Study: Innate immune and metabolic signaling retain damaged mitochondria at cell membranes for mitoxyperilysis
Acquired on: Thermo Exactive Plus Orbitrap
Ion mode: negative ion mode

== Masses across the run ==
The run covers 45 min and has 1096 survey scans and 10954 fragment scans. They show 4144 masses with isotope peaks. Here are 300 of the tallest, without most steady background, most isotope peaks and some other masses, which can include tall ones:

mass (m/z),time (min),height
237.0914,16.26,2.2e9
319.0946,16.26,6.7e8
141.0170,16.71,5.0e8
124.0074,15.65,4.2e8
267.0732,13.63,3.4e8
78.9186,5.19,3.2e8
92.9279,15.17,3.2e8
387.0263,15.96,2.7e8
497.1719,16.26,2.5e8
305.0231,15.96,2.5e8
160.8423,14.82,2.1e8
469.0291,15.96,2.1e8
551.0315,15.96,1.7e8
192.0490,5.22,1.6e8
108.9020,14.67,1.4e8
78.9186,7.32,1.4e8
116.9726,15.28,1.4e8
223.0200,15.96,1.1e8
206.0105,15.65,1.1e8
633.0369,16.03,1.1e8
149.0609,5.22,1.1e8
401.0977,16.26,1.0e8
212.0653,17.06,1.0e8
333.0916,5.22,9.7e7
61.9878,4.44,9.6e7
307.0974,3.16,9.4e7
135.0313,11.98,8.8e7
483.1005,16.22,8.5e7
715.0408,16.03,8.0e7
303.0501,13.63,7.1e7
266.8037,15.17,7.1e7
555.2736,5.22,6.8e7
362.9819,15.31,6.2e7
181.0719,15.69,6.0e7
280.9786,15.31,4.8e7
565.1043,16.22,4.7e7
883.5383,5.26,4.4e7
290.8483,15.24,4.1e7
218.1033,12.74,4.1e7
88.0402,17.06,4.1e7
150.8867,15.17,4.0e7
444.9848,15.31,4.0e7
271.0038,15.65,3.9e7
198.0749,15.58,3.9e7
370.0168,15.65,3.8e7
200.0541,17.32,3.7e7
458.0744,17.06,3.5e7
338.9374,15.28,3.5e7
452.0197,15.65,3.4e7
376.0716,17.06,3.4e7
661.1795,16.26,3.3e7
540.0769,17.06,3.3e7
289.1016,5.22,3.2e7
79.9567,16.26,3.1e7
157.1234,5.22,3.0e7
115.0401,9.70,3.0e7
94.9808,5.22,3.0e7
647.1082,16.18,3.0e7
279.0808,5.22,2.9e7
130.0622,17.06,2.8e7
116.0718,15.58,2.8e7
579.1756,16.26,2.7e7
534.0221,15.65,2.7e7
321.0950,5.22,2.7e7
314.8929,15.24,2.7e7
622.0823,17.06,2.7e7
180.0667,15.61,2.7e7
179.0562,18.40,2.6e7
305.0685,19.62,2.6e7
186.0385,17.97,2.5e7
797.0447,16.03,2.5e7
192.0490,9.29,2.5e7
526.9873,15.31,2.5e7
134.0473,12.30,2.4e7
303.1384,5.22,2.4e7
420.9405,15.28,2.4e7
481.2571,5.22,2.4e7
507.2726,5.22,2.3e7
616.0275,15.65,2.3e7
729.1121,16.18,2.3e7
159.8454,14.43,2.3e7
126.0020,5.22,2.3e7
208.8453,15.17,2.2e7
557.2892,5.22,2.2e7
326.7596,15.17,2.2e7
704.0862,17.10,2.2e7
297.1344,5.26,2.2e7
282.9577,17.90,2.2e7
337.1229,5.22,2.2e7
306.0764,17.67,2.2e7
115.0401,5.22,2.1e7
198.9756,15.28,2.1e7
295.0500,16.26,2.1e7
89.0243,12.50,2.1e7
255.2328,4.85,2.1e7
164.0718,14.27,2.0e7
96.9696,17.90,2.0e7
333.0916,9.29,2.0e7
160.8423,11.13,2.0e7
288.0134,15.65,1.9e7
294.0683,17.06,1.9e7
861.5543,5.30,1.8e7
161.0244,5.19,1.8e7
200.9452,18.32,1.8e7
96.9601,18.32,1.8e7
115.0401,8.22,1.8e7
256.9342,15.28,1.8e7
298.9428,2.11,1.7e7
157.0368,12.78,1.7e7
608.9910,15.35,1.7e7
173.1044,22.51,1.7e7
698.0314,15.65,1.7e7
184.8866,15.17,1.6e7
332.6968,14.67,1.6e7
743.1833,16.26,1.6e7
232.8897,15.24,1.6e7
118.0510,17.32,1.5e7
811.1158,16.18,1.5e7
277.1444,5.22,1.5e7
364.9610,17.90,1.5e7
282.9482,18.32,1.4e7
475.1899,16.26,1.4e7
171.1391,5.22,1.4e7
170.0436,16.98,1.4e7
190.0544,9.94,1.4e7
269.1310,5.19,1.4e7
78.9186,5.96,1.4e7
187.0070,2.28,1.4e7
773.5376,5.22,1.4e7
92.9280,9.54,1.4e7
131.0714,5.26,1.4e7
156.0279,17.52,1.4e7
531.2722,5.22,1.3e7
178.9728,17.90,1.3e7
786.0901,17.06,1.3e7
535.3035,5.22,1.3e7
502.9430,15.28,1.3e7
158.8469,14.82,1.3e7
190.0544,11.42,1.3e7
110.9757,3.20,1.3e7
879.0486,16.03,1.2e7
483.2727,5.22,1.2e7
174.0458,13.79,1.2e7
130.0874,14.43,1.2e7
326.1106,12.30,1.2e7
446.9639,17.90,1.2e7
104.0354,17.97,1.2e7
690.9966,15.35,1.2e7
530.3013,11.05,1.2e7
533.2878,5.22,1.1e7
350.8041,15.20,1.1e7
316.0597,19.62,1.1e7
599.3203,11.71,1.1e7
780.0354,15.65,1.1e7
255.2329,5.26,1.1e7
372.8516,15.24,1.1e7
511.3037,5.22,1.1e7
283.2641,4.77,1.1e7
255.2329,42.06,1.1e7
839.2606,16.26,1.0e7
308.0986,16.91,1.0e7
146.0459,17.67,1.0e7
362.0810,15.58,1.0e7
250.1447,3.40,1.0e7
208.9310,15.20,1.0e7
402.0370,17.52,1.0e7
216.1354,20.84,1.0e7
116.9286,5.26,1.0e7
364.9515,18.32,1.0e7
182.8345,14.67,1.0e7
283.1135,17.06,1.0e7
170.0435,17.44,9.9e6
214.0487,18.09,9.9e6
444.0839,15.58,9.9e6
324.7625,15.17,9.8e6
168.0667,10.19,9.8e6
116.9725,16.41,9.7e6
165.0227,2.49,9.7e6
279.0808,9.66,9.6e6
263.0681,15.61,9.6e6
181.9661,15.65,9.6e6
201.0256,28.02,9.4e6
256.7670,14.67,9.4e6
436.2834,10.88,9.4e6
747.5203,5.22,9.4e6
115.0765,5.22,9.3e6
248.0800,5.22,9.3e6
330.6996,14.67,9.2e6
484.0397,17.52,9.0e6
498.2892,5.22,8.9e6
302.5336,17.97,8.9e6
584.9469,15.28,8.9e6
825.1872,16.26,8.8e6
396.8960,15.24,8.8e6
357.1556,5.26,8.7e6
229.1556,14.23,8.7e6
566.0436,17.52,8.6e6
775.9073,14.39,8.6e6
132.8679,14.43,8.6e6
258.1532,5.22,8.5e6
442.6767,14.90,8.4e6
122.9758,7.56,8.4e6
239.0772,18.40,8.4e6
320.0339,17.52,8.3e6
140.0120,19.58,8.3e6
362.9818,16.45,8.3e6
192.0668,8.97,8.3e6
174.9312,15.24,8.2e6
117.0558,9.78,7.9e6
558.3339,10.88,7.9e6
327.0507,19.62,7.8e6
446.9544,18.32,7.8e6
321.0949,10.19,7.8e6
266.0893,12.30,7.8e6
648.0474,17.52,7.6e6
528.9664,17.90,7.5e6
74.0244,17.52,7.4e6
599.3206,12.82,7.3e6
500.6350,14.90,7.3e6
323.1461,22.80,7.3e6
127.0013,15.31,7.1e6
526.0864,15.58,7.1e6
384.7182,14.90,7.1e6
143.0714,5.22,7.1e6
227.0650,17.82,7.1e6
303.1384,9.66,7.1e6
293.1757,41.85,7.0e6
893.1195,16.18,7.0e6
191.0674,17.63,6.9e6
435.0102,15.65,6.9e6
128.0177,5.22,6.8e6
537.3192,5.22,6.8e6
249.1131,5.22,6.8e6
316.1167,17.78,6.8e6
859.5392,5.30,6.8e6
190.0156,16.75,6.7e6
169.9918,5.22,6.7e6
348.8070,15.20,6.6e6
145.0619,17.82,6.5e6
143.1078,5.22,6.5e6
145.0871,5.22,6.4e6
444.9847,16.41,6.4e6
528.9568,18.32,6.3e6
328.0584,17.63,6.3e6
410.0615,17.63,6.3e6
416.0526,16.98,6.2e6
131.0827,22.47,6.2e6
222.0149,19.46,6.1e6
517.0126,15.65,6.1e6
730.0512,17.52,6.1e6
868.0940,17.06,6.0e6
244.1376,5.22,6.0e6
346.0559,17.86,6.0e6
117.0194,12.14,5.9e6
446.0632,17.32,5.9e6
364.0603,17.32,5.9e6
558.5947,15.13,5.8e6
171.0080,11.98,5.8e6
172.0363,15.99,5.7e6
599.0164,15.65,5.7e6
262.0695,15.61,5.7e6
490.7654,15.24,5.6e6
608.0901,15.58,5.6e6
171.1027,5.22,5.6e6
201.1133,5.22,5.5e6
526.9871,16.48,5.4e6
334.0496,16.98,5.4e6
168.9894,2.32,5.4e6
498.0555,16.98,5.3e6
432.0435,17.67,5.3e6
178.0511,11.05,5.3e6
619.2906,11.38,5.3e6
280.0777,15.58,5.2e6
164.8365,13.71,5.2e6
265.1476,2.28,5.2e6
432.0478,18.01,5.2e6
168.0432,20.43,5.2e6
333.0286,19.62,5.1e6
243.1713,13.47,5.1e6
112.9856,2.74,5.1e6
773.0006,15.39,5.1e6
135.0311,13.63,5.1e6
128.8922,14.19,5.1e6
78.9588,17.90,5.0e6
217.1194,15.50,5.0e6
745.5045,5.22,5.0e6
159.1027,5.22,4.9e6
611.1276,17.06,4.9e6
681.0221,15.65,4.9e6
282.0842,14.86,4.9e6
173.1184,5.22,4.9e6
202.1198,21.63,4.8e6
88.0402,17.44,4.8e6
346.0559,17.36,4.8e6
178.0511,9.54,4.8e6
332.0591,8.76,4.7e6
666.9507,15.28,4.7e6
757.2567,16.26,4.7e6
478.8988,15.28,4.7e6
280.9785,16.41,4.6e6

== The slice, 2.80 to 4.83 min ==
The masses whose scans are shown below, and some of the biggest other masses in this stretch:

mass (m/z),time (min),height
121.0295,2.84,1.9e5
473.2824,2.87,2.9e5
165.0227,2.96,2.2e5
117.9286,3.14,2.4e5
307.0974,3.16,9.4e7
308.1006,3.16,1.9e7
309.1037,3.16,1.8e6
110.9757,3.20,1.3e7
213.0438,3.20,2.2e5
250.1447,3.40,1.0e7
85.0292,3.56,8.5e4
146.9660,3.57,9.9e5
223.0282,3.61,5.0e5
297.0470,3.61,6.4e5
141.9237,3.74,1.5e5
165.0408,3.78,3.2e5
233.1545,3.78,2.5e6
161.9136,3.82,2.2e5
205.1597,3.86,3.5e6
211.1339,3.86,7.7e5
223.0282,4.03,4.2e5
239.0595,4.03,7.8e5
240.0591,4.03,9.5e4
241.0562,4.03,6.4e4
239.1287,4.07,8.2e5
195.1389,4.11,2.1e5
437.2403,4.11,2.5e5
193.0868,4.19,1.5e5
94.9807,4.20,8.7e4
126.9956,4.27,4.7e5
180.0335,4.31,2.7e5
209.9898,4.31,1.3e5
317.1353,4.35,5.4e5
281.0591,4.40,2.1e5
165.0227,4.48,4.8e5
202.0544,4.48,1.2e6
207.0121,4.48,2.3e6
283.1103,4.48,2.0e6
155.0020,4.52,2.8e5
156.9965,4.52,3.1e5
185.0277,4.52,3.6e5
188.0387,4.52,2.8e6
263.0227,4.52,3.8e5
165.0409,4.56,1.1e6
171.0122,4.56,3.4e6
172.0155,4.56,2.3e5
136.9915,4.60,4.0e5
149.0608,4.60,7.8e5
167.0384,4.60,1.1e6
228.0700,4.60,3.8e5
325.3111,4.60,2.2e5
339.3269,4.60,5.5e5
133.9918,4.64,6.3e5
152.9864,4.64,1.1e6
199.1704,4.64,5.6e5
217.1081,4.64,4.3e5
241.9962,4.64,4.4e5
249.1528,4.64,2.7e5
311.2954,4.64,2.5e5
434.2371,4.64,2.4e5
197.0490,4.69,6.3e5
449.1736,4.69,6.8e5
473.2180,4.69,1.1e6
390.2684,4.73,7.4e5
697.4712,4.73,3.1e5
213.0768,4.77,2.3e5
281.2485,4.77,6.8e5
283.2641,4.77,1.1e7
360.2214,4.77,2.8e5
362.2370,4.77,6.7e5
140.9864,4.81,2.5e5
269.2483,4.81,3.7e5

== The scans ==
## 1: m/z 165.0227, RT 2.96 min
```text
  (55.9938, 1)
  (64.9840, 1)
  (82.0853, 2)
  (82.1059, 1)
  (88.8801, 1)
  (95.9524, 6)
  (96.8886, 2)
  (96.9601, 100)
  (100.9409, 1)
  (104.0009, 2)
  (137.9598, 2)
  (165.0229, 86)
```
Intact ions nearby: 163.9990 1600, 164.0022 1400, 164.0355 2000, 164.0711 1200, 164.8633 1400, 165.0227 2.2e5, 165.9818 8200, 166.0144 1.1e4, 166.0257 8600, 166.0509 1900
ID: Best ion formula, uncertain: C5H9O4S-. Confidence 0.78.
Ranked candidates for C5H10O4S [M-H]-:
  [(3-methylbut-2-en-1-yl)oxy]sulfonic acid, CC(C)=CCOS(=O)(=O)O, p=22%
  none of these, p=78%
Peak formulas, by exact mass:
  m/z 165.0229 C5H9O4S- (precursor)
  m/z 96.9601 HO4S- (loss of C5H8)

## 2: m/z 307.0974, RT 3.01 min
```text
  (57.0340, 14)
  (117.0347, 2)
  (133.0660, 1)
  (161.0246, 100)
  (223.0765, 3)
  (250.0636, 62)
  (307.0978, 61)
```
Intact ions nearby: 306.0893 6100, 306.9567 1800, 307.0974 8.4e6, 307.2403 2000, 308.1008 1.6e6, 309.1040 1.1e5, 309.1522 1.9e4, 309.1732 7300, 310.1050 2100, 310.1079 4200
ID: Likely formula C19H16O4 ([M-H]-, ion C19H15O4-). Confidence 1.00.
Peak formulas, by exact mass:
  m/z 307.0978 C19H15O4- (precursor)
  m/z 250.0636 C16H10O3-•
  m/z 161.0246 C9H5O3- (loss of C10H10O)
  m/z 57.0340 C3H5O-

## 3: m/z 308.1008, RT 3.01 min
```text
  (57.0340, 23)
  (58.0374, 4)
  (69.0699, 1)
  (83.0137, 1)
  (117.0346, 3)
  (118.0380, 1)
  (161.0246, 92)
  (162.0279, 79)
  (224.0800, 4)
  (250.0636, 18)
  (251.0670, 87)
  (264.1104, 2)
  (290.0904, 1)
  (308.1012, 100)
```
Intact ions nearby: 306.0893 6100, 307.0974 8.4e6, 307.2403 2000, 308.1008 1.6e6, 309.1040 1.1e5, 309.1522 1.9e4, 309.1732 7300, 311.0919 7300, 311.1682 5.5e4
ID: Ion formula C19H15O4-; adduct and structure open. What was isolated is the M+1 isotope of that ion.

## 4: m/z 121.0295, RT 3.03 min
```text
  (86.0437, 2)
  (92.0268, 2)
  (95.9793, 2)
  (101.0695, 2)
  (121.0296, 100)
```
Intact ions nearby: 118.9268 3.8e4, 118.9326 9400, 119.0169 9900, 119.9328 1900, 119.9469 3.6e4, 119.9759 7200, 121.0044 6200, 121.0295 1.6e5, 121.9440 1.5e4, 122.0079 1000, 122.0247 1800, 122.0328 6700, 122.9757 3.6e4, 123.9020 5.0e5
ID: Likely formula C7H6O2 ([M-H]-, ion C7H5O2-).

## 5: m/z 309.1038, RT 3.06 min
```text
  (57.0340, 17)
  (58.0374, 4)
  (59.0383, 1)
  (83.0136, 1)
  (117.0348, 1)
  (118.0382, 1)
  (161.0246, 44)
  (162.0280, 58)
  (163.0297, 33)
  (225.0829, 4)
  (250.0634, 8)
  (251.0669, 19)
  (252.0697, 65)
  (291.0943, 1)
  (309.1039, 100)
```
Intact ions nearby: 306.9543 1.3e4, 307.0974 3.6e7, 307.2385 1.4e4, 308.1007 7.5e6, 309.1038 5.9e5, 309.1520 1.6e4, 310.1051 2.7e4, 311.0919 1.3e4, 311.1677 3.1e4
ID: Fragments with one fitting formula: 57.0340 C3H5O-. Tentative formulas, best first: C11H22N2O4PS- 0.44. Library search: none.

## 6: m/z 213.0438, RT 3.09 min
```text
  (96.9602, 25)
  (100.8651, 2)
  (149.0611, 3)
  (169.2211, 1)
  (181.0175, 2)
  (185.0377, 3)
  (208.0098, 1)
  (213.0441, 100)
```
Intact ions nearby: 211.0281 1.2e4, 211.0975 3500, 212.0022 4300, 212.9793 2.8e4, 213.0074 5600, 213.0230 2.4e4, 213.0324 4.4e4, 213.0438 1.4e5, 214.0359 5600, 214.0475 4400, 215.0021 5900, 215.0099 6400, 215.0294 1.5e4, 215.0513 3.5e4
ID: Likely formula C6H14O6S ([M-H]-, ion C6H13O6S-). Confidence 0.97.
Peak formulas, by exact mass:
  m/z 213.0441 C6H13O6S- (precursor)
  m/z 181.0175 C5H9O5S- (loss of CH4O)
  m/z 96.9602 HO4S- (loss of C6H12O2)

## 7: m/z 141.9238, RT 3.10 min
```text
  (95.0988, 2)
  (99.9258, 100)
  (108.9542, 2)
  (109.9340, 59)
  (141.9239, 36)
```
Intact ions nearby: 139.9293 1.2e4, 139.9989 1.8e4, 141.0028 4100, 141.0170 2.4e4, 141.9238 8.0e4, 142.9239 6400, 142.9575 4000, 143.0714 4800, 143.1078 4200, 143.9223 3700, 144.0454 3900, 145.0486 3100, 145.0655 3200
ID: Reads as inorganic or metal-containing ion. Confidence 0.65.

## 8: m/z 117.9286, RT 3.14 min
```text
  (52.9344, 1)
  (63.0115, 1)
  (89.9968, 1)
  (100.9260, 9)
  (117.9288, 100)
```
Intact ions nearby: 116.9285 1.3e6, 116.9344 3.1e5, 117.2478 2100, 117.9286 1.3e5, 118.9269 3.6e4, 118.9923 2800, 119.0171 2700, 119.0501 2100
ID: Reads as inorganic or metal-containing ion. Confidence 0.65.

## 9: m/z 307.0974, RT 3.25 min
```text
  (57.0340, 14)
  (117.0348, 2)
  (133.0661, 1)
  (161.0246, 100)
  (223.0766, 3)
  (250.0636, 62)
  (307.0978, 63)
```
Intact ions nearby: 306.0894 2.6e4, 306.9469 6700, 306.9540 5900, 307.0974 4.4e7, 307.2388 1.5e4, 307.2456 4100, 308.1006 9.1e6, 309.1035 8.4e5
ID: Ion formula C19H15O4-; adduct and structure open. Confidence 1.00.
Peak formulas, by exact mass:
  m/z 307.0978 C19H15O4- (precursor)
  m/z 250.0636 C16H10O3-•
  m/z 161.0246 C9H5O3- (loss of C10H10O)
  m/z 57.0340 C3H5O-

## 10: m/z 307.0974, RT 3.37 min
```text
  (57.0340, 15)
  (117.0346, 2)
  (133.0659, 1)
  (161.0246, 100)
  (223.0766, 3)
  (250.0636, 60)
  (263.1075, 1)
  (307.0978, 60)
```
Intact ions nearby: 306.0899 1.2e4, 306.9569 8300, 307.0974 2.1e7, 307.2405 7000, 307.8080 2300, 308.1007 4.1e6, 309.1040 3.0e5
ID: Likely formula C19H16O4 ([M-H]-, ion C19H15O4-). Confidence 1.00. Likely class: Coumarins and derivatives.
Peak formulas, by exact mass:
  m/z 307.0978 C19H15O4- (precursor)
  m/z 250.0636 C16H10O3-•
  m/z 161.0246 C9H5O3- (loss of C10H10O)
  m/z 57.0340 C3H5O-

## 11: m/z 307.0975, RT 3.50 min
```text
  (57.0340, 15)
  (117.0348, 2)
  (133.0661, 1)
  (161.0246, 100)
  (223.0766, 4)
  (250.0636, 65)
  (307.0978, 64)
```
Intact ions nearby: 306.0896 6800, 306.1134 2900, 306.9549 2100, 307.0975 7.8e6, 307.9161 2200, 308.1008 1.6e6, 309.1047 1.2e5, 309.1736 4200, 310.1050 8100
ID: Likely formula C19H16O4 ([M-H]-, ion C19H15O4-). Confidence 1.00. Likely class: Coumarins and derivatives.
Peak formulas, by exact mass:
  m/z 307.0978 C19H15O4- (precursor)
  m/z 250.0636 C16H10O3-•
  m/z 161.0246 C9H5O3- (loss of C10H10O)
  m/z 57.0340 C3H5O-

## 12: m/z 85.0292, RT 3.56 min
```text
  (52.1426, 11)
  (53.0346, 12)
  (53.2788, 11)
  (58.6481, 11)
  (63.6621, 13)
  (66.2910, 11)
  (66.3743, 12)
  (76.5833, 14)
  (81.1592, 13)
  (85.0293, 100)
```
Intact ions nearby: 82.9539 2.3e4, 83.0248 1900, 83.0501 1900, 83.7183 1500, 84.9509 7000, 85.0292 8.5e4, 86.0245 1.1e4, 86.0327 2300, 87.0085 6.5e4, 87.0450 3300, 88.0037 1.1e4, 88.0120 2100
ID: Best ion formula, uncertain: C4H5O2-. May be an in-source fragment.

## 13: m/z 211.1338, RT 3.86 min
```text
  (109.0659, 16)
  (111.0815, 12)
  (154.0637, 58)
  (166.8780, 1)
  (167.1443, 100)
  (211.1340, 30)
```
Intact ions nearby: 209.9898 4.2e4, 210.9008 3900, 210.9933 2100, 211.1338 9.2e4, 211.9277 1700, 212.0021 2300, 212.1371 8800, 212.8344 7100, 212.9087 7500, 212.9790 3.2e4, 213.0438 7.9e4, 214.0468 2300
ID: Likely formula C12H20O3 ([M-H]-, ion C12H19O3-). Confidence 0.99.
Ranked candidates for C12H20O3 [M-H]-:
  2-tert-butyl-5,5-dimethyl-4-oxohex-2-enoic acid, CC(C)(C)C(=O)C=C(C(=O)O)C(C)(C)C, p=6%
  3,3-bis(2-methylpropyl)oxolane-2,5-dione, CC(C)CC1(CC(C)C)CC(=O)OC1=O, p=6%
  3,5-ditert-butyl-5-hydroxyfuran-2-one, CC(C)(C)C1=CC(O)(C(C)(C)C)OC1=O, p=6%
  3,4-ditert-butyloxolane-2,5-dione, CC(C)(C)C1C(=O)OC(=O)C1C(C)(C)C, p=3%
  none of these, p=79%
Peak formulas, by exact mass:
  m/z 211.1340 C12H19O3- (precursor)
  m/z 167.1443 C11H19O- (loss of CO2)
  m/z 154.0637 C8H10O3-•
  m/z 111.0815 C7H11O- (loss of C5H8O2)
  m/z 109.0659 C7H9O- (loss of C5H10O2)

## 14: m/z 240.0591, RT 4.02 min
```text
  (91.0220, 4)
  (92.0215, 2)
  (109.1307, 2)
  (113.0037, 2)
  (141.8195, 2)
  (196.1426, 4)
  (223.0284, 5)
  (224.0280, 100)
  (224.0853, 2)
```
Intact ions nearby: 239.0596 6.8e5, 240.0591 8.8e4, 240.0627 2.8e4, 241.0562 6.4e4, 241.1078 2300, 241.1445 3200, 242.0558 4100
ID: Tentative formulas, best first: C15H11ClN- 0.29. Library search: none.

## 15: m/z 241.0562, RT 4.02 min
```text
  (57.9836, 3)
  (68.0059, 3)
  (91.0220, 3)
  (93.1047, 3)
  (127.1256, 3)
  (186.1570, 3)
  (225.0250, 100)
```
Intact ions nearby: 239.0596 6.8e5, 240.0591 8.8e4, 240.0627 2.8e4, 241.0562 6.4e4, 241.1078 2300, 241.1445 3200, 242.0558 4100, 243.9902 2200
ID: Tentative formulas, best first: C13H15Cl2- 0.12. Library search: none.

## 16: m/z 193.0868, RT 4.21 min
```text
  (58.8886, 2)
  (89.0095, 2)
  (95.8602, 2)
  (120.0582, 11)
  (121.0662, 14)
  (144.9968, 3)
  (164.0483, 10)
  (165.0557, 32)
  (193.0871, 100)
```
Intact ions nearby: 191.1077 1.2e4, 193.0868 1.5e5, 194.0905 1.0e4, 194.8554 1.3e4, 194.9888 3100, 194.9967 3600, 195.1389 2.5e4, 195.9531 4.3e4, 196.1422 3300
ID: Likely formula C11H14O3 ([M-H]-, ion C11H13O3-). Confidence 0.98. Likely class: Benzene and substituted derivatives.
Peak formulas, by exact mass:
  m/z 193.0871 C11H13O3- (precursor)
  m/z 165.0557 C9H9O3- (loss of C2H4)
  m/z 164.0483 C9H8O3-•
  m/z 121.0662 C8H9O- (loss of C3H4O2)
  m/z 120.0582 C8H8O-•

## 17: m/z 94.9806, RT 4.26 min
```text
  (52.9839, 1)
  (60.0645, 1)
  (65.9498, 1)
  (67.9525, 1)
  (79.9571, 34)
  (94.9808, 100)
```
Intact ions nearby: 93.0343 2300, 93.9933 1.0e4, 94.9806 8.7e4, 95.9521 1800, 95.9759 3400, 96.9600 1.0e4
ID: Best ion formula, uncertain: CH3O3S-. Confidence 0.52.
Ranked candidates for CH4O3S [M-H]-:
  Methanesulfonic acid, CS(=O)(=O)O, p=46%
  none of these, p=54%

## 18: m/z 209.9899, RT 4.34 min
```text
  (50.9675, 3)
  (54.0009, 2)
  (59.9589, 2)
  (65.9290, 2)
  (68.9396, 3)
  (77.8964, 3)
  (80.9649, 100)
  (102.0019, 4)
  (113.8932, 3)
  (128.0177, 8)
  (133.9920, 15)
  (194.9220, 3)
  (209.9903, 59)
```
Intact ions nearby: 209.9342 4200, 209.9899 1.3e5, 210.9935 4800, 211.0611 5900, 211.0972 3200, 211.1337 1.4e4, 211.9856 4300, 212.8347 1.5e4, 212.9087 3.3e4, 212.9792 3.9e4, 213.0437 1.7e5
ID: Likely formula C5H9NO4S2 ([M-H]-, ion C5H8NO4S2-). Confidence 0.98.
Peak formulas, by exact mass:
  m/z 209.9903 C5H8NO4S2- (precursor)
  m/z 133.9920 C3H4NO3S- (loss of C2H4OS)
  m/z 128.0177 C5H6NOS- (loss of H2O3S)
  m/z 102.0019 C3H4NOS- (loss of C2H4O3S)
  m/z 80.9649 HO3S- (loss of C5H7NOS)

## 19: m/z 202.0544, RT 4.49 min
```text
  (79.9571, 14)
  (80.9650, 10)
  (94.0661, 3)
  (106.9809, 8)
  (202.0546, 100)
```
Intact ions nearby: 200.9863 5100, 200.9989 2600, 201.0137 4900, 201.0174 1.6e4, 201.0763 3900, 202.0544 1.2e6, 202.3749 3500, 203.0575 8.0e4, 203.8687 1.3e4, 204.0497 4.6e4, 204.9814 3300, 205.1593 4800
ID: Ion formula C8H12NO3S-; adduct and structure open. Confidence 0.96.
Peak formulas, by exact mass:
  m/z 202.0546 C8H12NO3S- (precursor)
  m/z 106.9809 C2H3O3S- (loss of C6H9N)
  m/z 94.0661 C6H8N- (loss of C2H4O3S)
  m/z 80.9650 HO3S- (loss of C8H11N)

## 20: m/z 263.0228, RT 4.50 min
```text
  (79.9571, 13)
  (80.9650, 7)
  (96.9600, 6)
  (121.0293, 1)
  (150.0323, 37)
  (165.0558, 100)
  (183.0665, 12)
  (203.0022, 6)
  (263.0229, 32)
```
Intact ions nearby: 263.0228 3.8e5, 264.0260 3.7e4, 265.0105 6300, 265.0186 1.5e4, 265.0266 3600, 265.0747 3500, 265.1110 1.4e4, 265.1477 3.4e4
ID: Likely formula C9H12O7S ([M-H]-, ion C9H11O7S-). Confidence 0.99.
Ranked candidates for C9H12O7S [M-H]-:
  COc1cc(C(O)CO)ccc1OS(=O)(=O)O, p=43%
  3-methoxy-4-hydroxyphenylglycol sulfate, COc1cc(C(CO)OS(=O)(=O)O)ccc1O, p=17%
  none of these, p=40%
Peak formulas, by exact mass:
  m/z 263.0229 C9H11O7S- (precursor)
  m/z 203.0022 C7H7O5S- (loss of C2H4O2)
  m/z 183.0665 C9H11O4- (loss of SO3)
  m/z 165.0558 C9H9O3- (loss of H2O4S)
  m/z 150.0323 C8H6O3-•
  m/z 96.9600 HO4S- (loss of C9H10O3)
  m/z 80.9650 HO3S- (loss of C9H10O4)

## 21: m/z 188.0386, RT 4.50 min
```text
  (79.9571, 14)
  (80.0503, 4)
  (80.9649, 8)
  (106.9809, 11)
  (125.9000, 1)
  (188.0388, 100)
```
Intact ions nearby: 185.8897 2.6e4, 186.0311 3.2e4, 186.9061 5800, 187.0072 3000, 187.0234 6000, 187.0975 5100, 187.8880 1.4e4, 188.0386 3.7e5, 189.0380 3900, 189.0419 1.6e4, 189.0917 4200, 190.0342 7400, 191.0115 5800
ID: Ion formula C7H10NO3S-; adduct and structure open. Confidence 1.00.
Peak formulas, by exact mass:
  m/z 188.0388 C7H10NO3S- (precursor)
  m/z 106.9809 C2H3O3S- (loss of C5H7N)
  m/z 80.9649 HO3S- (loss of C7H9N)
  m/z 80.0503 C5H6N- (loss of C2H4O3S)

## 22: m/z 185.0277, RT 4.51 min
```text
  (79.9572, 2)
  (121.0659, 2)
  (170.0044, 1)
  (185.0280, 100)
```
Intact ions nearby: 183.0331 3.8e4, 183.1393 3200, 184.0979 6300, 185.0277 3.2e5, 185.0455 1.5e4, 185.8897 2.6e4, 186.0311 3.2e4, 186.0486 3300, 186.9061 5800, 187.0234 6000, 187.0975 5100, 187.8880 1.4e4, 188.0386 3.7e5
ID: Likely formula C8H10O3S ([M-H]-, ion C8H9O3S-). Confidence 0.91.
Ranked candidates for C8H10O3S [M-H]-:
  2-ethylbenzenesulfonic acid, CCc1ccccc1S(=O)(=O)O, p=38%
  4-ethylphenylsulfonic acid, CCc1ccc(S(=O)(=O)O)cc1, p=13%
  none of these, p=49%
Peak formulas, by exact mass:
  m/z 185.0280 C8H9O3S- (precursor)
  m/z 170.0044 C7H6O3S-•
  m/z 121.0659 C8H9O- (loss of O2S)

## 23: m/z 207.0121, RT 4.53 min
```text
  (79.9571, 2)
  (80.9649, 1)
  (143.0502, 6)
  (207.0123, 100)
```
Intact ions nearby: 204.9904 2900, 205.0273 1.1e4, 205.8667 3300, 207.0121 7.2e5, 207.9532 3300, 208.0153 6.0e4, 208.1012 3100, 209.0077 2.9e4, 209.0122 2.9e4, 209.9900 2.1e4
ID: Likely formula C10H8O3S ([M-H]-, ion C10H7O3S-). Confidence 0.99.
Peak formulas, by exact mass:
  m/z 207.0123 C10H7O3S- (precursor)
  m/z 143.0502 C10H7O- (loss of O2S)
  m/z 80.9649 HO3S- (loss of C10H6)

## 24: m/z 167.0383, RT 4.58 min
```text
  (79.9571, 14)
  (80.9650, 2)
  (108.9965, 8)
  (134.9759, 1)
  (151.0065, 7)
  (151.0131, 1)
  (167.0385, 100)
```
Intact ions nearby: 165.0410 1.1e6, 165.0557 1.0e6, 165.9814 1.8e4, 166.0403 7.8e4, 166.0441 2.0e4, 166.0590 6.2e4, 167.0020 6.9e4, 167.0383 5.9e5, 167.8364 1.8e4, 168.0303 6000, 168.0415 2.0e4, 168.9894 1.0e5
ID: Likely formula C5H12O4S ([M-H]-, ion C5H11O4S-). Confidence 0.96.
Ranked candidates for C5H12O4S [M-H]-:
  3-hydroxy-3-methylbutane-1-sulfonic acid, CC(C)(O)CCS(=O)(=O)O, p=12%
  3-hydroxy-3-methylbutane-2-sulfonic acid, CC(C(C)(C)O)S(=O)(=O)O, p=11%
  3-hydroxypentane-2-sulfonic acid, CCC(O)C(C)S(=O)(=O)O, p=4%
  none of these, p=73%
Peak formulas, by exact mass:
  m/z 167.0385 C5H11O4S- (precursor)
  m/z 151.0065 C4H7O4S- (loss of CH4)
  m/z 108.9965 C2H5O3S- (loss of C3H6O)
  m/z 80.9650 HO3S- (loss of C5H10O)

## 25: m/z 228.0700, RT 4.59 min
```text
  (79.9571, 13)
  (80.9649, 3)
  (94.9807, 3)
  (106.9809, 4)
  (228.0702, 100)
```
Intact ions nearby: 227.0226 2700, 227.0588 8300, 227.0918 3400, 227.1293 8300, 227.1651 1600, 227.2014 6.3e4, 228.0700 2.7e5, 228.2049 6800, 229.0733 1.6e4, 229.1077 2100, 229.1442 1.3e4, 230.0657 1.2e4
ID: Likely formula C10H15NO3S ([M-H]-, ion C10H14NO3S-). Confidence 0.98.
Ranked candidates for C10H15NO3S [M-H]-:
  Cc1cccc(C)c1NCCS(=O)(=O)O (in silico), p=12%
  Cc1cccc(NCCS(=O)(=O)O)c1C (in silico), p=6%
  2-(2-phenylethylamino)ethanesulfonic acid, O=S(=O)(O)CCNCCc1ccccc1, p=3%
  none of these, p=79%
Peak formulas, by exact mass:
  m/z 228.0702 C10H14NO3S- (precursor)
  m/z 106.9809 C2H3O3S- (loss of C8H11N)
  m/z 94.9807 CH3O3S- (loss of C9H11N)
  m/z 80.9649 HO3S- (loss of C10H13N)

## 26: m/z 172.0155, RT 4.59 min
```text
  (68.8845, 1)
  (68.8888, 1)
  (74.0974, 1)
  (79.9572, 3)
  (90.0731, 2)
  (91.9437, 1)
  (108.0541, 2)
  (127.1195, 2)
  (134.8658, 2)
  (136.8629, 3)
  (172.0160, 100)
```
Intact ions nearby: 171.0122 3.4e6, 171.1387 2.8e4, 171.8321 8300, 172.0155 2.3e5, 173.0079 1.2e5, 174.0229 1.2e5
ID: Ion formula C7H7O3S-; adduct and structure open. What was isolated is the M+1 isotope of that ion.

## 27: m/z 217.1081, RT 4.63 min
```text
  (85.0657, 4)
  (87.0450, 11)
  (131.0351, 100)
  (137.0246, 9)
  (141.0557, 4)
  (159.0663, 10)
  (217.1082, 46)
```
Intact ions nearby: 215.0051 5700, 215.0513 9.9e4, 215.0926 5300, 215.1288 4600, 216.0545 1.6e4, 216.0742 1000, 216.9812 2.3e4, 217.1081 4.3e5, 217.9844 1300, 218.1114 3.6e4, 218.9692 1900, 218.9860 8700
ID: Likely formula C10H18O5 ([M-H]-, ion C10H17O5-). Confidence 0.97.
Peak formulas, by exact mass:
  m/z 217.1082 C10H17O5- (precursor)
  m/z 159.0663 C7H11O4- (loss of C3H6O)
  m/z 141.0557 C7H9O3- (loss of C3H8O2)
  m/z 137.0246 C7H5O3-
  m/z 131.0351 C5H7O4- (loss of C5H10O)
  m/z 87.0450 C4H7O2- (loss of C6H10O3)

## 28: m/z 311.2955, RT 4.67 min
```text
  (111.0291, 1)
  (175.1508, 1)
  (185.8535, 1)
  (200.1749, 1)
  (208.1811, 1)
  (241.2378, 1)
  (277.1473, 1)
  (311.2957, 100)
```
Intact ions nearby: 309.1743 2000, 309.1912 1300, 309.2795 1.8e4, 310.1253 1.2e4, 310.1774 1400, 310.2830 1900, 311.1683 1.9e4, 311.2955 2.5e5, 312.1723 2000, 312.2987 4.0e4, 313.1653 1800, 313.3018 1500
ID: Likely formula C20H40O2 ([M-H]-, ion C20H39O2-).

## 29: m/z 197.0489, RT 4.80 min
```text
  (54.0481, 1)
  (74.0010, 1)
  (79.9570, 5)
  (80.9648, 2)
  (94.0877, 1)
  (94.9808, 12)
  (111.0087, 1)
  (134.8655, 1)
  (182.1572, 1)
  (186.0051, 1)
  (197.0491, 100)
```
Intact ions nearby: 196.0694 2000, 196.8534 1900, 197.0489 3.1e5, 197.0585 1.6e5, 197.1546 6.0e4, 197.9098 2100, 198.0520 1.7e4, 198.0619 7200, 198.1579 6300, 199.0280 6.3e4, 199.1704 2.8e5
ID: Likely formula C6H14O5S ([M-H]-, ion C6H13O5S-). Confidence 0.75.
Peak formulas, by exact mass:
  m/z 197.0491 C6H13O5S- (precursor)
  m/z 111.0087 C5H3O3-
  m/z 94.9808 CH3O3S- (loss of C5H10O2)
  m/z 80.9648 HO3S- (loss of C6H12O2)

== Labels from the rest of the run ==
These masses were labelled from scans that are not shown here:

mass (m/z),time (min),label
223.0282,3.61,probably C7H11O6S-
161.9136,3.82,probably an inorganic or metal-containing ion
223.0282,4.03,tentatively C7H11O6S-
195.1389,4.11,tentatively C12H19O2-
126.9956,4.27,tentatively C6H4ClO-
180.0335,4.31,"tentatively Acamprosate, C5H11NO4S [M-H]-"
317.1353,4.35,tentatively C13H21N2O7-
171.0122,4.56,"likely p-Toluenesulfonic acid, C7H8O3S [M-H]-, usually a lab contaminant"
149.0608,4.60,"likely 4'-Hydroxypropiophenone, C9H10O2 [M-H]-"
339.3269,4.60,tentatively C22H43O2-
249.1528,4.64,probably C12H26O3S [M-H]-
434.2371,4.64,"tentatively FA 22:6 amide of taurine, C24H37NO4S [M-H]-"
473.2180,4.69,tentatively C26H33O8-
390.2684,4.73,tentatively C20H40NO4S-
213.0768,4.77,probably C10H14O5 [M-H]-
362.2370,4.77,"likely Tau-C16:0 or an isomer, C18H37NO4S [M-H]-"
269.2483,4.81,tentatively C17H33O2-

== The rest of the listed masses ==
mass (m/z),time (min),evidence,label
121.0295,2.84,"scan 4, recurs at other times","probably C7H6O2 [M-H]- (perhaps background, or a peak's tail)"
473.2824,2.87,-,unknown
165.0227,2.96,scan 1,tentatively C5H9O4S-
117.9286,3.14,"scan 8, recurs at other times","probably an inorganic or metal-containing ion (perhaps background, or a peak's tail)"
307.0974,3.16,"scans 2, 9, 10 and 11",probably C19H16O4 [M-H]-
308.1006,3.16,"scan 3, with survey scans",probably an isotope peak of 307.0974
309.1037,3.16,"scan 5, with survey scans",probably an isotope peak of 307.0974
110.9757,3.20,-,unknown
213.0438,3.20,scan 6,probably C6H14O6S [M-H]-
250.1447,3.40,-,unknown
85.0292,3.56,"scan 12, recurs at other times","tentatively C4H5O2- (perhaps background, or a peak's tail)"
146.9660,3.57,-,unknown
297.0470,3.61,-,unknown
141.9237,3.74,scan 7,probably an inorganic or metal-containing ion
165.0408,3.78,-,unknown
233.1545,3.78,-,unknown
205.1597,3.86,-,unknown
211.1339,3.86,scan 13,probably C12H20O3 [M-H]-
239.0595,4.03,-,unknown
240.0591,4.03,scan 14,unknown
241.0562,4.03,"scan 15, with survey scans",probably an isotope peak of 239.0595
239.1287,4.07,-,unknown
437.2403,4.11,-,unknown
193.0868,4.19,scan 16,probably C11H14O3 [M-H]-
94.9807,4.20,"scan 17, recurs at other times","tentatively CH3O3S- (perhaps background, or a peak's tail)"
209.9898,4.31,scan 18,probably C5H9NO4S2 [M-H]-
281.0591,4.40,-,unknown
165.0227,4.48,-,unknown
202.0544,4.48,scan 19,C8H12NO3S-
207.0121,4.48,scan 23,probably C10H8O3S [M-H]-
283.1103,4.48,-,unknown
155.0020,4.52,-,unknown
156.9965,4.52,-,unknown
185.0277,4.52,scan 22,probably C8H10O3S [M-H]-
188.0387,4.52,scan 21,C7H10NO3S-
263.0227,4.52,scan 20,probably C9H12O7S [M-H]-
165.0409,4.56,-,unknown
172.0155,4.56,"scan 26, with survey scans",probably an isotope peak of 171.0122
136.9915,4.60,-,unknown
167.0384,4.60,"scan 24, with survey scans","probably an isotope peak of 165.0409, and not the ion that its scan alone suggests"
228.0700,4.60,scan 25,probably C10H15NO3S [M-H]-
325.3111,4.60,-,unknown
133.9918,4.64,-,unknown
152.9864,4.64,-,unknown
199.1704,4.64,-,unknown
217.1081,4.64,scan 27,probably C10H18O5 [M-H]-
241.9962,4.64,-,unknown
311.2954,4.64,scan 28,probably C20H40O2 [M-H]-
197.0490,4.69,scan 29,probably C6H14O5S [M-H]-
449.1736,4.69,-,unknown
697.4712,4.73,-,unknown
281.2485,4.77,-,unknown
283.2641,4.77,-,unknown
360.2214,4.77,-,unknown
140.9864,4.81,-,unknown